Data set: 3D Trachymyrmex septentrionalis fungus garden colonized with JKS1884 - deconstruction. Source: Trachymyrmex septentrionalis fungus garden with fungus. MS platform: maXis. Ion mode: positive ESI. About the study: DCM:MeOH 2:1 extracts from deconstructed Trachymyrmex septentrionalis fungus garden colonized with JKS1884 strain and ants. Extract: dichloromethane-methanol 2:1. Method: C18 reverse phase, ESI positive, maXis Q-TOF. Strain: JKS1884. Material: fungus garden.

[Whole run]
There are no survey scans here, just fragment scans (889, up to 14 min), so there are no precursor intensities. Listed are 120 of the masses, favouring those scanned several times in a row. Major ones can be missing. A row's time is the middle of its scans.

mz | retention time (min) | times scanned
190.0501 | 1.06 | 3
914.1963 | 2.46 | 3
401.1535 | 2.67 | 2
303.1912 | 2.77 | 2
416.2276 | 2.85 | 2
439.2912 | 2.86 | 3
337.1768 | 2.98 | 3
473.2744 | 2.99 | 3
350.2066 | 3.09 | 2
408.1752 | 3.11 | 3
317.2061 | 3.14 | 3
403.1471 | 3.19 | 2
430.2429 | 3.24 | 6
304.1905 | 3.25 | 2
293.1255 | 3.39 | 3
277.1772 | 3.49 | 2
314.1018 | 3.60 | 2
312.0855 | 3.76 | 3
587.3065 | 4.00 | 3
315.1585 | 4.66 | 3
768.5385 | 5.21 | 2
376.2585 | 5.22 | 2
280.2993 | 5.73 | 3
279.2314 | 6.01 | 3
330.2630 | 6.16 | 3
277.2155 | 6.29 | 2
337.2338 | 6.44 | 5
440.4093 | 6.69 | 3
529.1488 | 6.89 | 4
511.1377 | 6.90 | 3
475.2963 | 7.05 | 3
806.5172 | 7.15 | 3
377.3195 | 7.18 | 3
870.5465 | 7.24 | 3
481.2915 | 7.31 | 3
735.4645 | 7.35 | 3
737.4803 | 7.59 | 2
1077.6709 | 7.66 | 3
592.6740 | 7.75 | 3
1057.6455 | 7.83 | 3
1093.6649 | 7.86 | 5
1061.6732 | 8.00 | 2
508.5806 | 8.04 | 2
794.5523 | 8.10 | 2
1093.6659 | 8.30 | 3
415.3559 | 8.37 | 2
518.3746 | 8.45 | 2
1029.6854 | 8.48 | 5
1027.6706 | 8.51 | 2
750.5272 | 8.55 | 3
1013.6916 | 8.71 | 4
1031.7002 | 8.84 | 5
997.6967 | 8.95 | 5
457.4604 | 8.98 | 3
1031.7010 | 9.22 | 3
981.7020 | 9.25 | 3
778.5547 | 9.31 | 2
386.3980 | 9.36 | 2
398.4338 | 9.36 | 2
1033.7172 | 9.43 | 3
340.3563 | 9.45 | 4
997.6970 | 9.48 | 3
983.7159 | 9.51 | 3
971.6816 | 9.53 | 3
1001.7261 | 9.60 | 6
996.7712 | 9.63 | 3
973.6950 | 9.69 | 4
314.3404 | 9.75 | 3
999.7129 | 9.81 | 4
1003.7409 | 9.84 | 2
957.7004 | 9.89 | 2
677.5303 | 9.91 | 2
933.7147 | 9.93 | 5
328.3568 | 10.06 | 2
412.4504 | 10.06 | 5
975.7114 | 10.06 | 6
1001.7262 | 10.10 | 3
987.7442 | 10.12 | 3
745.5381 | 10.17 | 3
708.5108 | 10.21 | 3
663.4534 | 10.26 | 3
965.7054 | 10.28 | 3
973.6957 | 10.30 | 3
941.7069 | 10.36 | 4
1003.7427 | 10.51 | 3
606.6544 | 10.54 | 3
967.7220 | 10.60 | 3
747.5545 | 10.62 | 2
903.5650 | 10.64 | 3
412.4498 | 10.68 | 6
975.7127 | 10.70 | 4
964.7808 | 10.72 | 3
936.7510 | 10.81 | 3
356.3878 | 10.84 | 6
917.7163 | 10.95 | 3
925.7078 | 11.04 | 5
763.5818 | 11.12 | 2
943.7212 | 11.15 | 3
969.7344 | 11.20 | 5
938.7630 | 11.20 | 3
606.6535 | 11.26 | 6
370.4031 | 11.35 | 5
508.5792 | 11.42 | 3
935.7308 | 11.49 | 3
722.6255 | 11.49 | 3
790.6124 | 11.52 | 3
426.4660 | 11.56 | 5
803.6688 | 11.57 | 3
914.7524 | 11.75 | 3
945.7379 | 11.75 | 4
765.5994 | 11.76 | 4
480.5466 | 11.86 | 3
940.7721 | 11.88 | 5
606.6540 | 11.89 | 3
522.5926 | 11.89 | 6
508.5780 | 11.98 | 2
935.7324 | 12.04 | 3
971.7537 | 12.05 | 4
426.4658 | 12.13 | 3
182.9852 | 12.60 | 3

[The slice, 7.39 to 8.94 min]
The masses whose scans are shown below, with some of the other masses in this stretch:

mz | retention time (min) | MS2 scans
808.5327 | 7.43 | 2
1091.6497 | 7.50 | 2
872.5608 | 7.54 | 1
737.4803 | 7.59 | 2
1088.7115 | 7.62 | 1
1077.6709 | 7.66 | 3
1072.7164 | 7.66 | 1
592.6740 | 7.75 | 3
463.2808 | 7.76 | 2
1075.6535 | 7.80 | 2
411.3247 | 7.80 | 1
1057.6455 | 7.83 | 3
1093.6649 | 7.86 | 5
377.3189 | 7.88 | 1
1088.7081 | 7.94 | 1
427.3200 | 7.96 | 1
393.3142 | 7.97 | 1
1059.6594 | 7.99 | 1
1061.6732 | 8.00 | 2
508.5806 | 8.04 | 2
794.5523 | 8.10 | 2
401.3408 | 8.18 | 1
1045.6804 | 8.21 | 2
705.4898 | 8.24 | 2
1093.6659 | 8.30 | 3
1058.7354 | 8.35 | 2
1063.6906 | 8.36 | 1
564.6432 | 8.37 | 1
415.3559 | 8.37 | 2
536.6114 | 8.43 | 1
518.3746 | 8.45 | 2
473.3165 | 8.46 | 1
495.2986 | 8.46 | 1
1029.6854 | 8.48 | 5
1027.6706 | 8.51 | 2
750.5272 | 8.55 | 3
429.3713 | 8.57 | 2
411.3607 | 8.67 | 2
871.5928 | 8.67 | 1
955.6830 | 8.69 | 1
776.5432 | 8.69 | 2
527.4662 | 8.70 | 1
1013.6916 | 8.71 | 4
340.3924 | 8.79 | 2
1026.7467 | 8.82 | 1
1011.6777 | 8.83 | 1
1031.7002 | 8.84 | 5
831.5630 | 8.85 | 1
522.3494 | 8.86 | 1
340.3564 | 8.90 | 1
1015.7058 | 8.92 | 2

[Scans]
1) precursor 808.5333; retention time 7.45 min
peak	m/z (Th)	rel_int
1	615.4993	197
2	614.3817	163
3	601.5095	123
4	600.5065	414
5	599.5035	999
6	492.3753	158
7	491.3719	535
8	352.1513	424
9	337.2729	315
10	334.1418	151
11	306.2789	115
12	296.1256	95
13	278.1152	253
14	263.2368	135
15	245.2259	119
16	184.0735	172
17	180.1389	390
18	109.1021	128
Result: By mass alone: 109.1021 C8H13+.

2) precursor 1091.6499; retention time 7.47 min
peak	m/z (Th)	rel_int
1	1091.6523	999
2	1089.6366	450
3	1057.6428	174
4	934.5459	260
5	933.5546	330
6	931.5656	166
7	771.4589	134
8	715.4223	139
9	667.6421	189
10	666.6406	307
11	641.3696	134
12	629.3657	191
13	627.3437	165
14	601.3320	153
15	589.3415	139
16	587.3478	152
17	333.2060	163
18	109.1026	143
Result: No annotation.

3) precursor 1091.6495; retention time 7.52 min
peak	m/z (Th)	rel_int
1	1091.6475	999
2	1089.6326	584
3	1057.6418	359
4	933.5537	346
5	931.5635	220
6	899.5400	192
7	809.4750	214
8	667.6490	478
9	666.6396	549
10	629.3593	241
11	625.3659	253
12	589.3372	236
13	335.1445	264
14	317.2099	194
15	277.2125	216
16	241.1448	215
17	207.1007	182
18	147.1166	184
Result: By mass alone: 147.1166 C11H15+.

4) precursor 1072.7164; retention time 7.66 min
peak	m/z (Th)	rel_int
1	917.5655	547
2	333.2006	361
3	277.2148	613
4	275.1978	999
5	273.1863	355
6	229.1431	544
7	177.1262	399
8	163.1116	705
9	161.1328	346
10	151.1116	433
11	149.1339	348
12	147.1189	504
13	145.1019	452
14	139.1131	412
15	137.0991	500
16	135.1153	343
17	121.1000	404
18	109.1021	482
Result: By mass alone: 161.1328 C12H17+, 145.1019 C11H13+, 109.1021 C8H13+.

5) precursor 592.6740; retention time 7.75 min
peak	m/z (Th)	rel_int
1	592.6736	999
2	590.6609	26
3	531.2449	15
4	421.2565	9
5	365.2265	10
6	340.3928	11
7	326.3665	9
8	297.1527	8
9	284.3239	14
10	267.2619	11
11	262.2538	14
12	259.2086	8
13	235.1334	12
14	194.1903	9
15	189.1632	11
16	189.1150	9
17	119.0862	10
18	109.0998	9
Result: Ion formula probably C41H86N+. This scan alone may not settle the call.

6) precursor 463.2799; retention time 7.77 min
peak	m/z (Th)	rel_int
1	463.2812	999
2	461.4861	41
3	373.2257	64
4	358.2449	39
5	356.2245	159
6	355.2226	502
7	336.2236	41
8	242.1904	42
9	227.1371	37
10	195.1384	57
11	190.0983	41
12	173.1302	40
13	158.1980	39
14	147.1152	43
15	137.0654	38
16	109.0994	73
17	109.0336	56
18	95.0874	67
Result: Ion formula probably C28H40NaO4+. This scan alone may not settle the call.

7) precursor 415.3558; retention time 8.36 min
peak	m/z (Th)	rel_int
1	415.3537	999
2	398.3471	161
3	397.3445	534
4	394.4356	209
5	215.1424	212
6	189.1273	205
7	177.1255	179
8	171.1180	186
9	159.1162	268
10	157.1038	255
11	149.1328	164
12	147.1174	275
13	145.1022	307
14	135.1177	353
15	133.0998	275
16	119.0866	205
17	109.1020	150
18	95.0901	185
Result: By mass alone: 171.1180 C13H15+, 159.1162 C12H15+, 149.1328 C11H17+, 147.1174 C11H15+, 145.1022 C11H13+, 135.1177 C10H15+, 119.0866 C9H11+, 109.1020 C8H13+.

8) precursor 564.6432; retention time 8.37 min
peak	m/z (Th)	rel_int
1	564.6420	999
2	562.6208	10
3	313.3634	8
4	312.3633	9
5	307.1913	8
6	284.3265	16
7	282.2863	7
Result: Ion formula probably C39H82N+. This scan alone may not settle the call.

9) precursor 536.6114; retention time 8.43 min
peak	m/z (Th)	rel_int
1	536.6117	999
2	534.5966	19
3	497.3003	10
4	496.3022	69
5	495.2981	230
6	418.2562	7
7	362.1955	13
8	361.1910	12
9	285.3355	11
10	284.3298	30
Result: Ion formula probably C37H78N+. This scan alone may not settle the call.

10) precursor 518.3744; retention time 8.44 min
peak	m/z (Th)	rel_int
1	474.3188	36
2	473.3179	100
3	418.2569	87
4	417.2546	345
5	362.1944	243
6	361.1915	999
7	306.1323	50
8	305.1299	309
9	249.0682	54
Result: Tentative formulas, best first: C31H53NO3P+, score 0.18.

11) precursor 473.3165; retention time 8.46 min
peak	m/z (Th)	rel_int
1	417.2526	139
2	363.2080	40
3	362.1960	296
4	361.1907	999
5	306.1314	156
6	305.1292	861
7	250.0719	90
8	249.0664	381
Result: Tentative formulas, best first: C31H41N2O2+, score 0.17.

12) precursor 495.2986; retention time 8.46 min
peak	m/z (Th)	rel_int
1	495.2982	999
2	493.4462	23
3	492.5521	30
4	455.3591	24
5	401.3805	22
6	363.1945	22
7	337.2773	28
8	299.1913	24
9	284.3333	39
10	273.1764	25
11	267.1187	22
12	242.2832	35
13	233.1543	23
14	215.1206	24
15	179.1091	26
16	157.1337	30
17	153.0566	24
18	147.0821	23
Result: Ion formula C29H45NaO3P+; adduct and structure open. Another ion of the same compound would help confirm this.

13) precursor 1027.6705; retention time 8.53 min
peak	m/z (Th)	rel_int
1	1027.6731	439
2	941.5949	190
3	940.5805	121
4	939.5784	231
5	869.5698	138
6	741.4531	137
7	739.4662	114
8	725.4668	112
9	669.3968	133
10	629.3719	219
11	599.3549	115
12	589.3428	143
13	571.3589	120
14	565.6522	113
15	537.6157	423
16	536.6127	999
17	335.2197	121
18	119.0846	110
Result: No confident match or formula.

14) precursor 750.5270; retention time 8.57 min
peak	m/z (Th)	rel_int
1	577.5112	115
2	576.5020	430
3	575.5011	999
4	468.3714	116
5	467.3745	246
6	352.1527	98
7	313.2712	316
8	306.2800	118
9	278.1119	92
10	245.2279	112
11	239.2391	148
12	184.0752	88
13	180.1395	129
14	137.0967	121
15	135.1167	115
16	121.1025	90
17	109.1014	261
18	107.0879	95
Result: By mass alone: 137.0967 C9H13O+, 135.1167 C10H15+, 109.1014 C8H13+.

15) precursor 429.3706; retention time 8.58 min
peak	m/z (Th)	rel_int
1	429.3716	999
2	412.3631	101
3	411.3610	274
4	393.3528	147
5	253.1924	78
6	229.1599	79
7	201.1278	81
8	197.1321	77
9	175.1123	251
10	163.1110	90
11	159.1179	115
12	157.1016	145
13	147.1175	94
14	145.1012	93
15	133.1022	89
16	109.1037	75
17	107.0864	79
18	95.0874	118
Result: [M+H]+ of C29H48O2; a weak lead is CCC(CCC(C)C1CCC2C3C(=O)C=C4CC(O)CCC4(C)C3CCC12C)C(C)C or something close to it. Likely class: Steroids and steroid derivatives.
Chance of each structure for C29H48O2 [M+H]+:
  CCC(CCC(C)C1CCC2C3C(=O)C=C4CC(O)CCC4(C)C3CCC12C)C(C)C, p=0.24
  6alpha-hydroxystigmast-4-en-3-one, CCC(CCC(C)C1CCC2C3CC(O)C4=CC(=O)CCC4(C)C3CCC12C)C(C)C, p=0.10
  CCC(CCC(C)C1CCC2C3C(C=O)=C4CC(O)CCC4(C)C3CCC12C)C(C)C, p=0.05
  not listed, p=0.61
Annotated peaks:
  107.0864 = C8H11+
  133.1022 = C10H13+
  145.1012 = C11H13+
  147.1175 = C11H15+
  157.1016 = C12H13+
  159.1179 = C12H15+
  163.1110 = C11H15O+
  175.1123 = C12H15O+
  197.1321 = C15H17+
  201.1278 = C14H17O+
  229.1599 = C16H21O+
  393.3528 = C29H45+ (2 H2O lost)
  411.3610 = C29H47O+ (H2O lost)
  429.3716 = precursor

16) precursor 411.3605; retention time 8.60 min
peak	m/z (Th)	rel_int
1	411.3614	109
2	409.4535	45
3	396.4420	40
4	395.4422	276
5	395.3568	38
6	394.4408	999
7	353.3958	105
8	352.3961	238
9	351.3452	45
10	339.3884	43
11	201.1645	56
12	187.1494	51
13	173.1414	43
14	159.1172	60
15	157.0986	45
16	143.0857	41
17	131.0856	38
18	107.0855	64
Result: Ion formula probably C29H47O+. Another ion of the same compound would help confirm this. Much of the strong signal is not assigned to this ion.

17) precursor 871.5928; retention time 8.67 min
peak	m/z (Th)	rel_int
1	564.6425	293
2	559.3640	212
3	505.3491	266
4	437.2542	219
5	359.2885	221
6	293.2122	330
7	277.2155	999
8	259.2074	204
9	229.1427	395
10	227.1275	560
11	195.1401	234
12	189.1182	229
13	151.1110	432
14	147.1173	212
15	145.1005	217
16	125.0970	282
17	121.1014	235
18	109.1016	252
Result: By mass alone: 147.1173 C11H15+, 145.1005 C11H13+, 125.0970 C8H13O+, 121.1014 C9H13+, 109.1016 C8H13+.

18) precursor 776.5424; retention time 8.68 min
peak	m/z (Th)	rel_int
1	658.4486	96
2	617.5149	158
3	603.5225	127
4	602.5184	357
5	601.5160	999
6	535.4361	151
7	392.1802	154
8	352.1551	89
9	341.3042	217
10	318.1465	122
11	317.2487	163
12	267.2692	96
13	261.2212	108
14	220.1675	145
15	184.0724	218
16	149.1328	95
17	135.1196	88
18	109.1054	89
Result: Ion formula probably C41H79NO10P+.
Annotated peaks:
  149.1328 = C11H17+
  261.2212 = C18H29O+
  267.2692 = C18H35O+
  317.2487 = C21H33O2+
  318.1465 = C14H25NO5P+
  341.3042 = C21H41O3+
  352.1551 = C21H22NO4+
  535.4361 = C33H59O5+
  617.5149 = C39H69O5+
  658.4486 = C35H65NO8P+

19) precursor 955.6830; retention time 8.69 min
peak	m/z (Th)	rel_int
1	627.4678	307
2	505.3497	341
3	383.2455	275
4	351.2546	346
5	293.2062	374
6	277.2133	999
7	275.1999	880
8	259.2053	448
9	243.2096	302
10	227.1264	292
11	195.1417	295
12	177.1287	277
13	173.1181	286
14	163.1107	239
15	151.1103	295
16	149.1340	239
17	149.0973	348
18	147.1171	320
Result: By mass alone: 173.1181 C9H17O3+, 147.1171 C11H15+.

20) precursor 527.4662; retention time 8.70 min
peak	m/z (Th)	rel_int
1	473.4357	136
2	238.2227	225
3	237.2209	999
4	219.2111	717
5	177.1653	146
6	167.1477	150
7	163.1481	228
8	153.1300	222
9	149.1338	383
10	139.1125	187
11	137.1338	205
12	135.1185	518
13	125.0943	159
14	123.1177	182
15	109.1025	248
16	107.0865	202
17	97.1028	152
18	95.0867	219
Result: Neutral losses: 3 H2O to 473.4357. By mass alone: 163.1481 C12H19+, 139.1125 C9H15O+, 123.1177 C9H15+, 107.0865 C8H11+.

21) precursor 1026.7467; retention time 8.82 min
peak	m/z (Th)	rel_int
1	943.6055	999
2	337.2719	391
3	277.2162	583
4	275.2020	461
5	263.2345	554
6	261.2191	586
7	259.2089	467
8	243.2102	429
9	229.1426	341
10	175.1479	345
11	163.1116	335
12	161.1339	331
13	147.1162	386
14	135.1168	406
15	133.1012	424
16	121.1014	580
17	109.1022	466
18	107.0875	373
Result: By mass alone: 147.1162 C11H15+, 135.1168 C10H15+, 133.1012 C10H13+, 121.1014 C9H13+, 109.1022 C8H13+.

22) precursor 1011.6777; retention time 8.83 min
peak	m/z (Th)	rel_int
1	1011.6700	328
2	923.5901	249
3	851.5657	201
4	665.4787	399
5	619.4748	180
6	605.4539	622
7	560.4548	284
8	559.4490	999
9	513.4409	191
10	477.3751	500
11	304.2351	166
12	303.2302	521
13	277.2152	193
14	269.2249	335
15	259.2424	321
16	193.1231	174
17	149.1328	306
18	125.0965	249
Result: By mass alone: 149.1328 C11H17+, 125.0965 C8H13O+.

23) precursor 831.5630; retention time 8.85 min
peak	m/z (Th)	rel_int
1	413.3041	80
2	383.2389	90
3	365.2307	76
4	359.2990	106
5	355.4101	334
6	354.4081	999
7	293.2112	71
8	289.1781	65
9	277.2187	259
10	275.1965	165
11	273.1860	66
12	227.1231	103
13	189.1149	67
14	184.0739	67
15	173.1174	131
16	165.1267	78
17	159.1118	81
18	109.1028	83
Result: No annotation.

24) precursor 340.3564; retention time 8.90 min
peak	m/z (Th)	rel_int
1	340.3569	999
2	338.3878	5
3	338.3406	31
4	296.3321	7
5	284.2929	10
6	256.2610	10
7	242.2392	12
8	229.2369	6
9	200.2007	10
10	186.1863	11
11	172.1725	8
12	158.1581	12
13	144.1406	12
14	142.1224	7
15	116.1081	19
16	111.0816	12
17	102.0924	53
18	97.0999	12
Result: C22H46NO+; most likely C22H45NO as [M+H]+. No structure assigned.

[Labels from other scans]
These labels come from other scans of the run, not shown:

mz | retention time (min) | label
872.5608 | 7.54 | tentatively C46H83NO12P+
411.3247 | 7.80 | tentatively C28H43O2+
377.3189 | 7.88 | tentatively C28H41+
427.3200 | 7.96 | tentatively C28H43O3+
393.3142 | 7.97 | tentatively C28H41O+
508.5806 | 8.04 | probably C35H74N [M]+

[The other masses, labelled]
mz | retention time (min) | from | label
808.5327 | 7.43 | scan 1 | not assigned
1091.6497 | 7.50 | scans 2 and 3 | not assigned
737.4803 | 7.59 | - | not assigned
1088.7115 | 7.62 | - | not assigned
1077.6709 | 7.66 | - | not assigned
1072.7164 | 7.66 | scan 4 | not assigned
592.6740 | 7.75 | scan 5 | tentatively C41H86N+
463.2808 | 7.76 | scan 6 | tentatively C28H40NaO4+
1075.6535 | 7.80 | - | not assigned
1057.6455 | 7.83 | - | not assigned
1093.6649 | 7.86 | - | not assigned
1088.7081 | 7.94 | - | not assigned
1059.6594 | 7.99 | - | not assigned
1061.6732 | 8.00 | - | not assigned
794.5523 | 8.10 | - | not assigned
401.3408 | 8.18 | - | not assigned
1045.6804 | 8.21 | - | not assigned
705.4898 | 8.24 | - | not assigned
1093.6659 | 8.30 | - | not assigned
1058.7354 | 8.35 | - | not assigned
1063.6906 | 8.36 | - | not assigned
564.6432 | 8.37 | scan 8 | tentatively C39H82N+
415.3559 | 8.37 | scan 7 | not assigned
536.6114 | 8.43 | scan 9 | tentatively C37H78N+
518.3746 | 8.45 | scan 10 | not assigned
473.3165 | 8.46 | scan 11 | not assigned
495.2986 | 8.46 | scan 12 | probably C29H45NaO3P+
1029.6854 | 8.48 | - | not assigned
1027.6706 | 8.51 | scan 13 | not assigned
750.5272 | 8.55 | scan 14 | not assigned
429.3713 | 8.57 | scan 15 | tentatively CCC(CCC(C)C1CCC2C3C(=O)C=C4CC(O)CCC4(C)C3CCC12C)C(C)C or an isomer, C29H48O2 [M+H]+
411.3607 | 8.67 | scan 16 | tentatively C29H47O+ (the spectrum may be mixed)
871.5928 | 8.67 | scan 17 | not assigned
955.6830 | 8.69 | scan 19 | not assigned
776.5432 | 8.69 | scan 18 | tentatively C41H79NO10P+
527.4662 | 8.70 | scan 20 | not assigned
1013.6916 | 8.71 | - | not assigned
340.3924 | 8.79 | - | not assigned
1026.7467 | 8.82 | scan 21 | not assigned
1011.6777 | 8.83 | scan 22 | not assigned
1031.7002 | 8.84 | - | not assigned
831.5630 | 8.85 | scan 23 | not assigned
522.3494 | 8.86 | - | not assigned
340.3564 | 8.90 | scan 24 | probably C22H45NO [M+H]+
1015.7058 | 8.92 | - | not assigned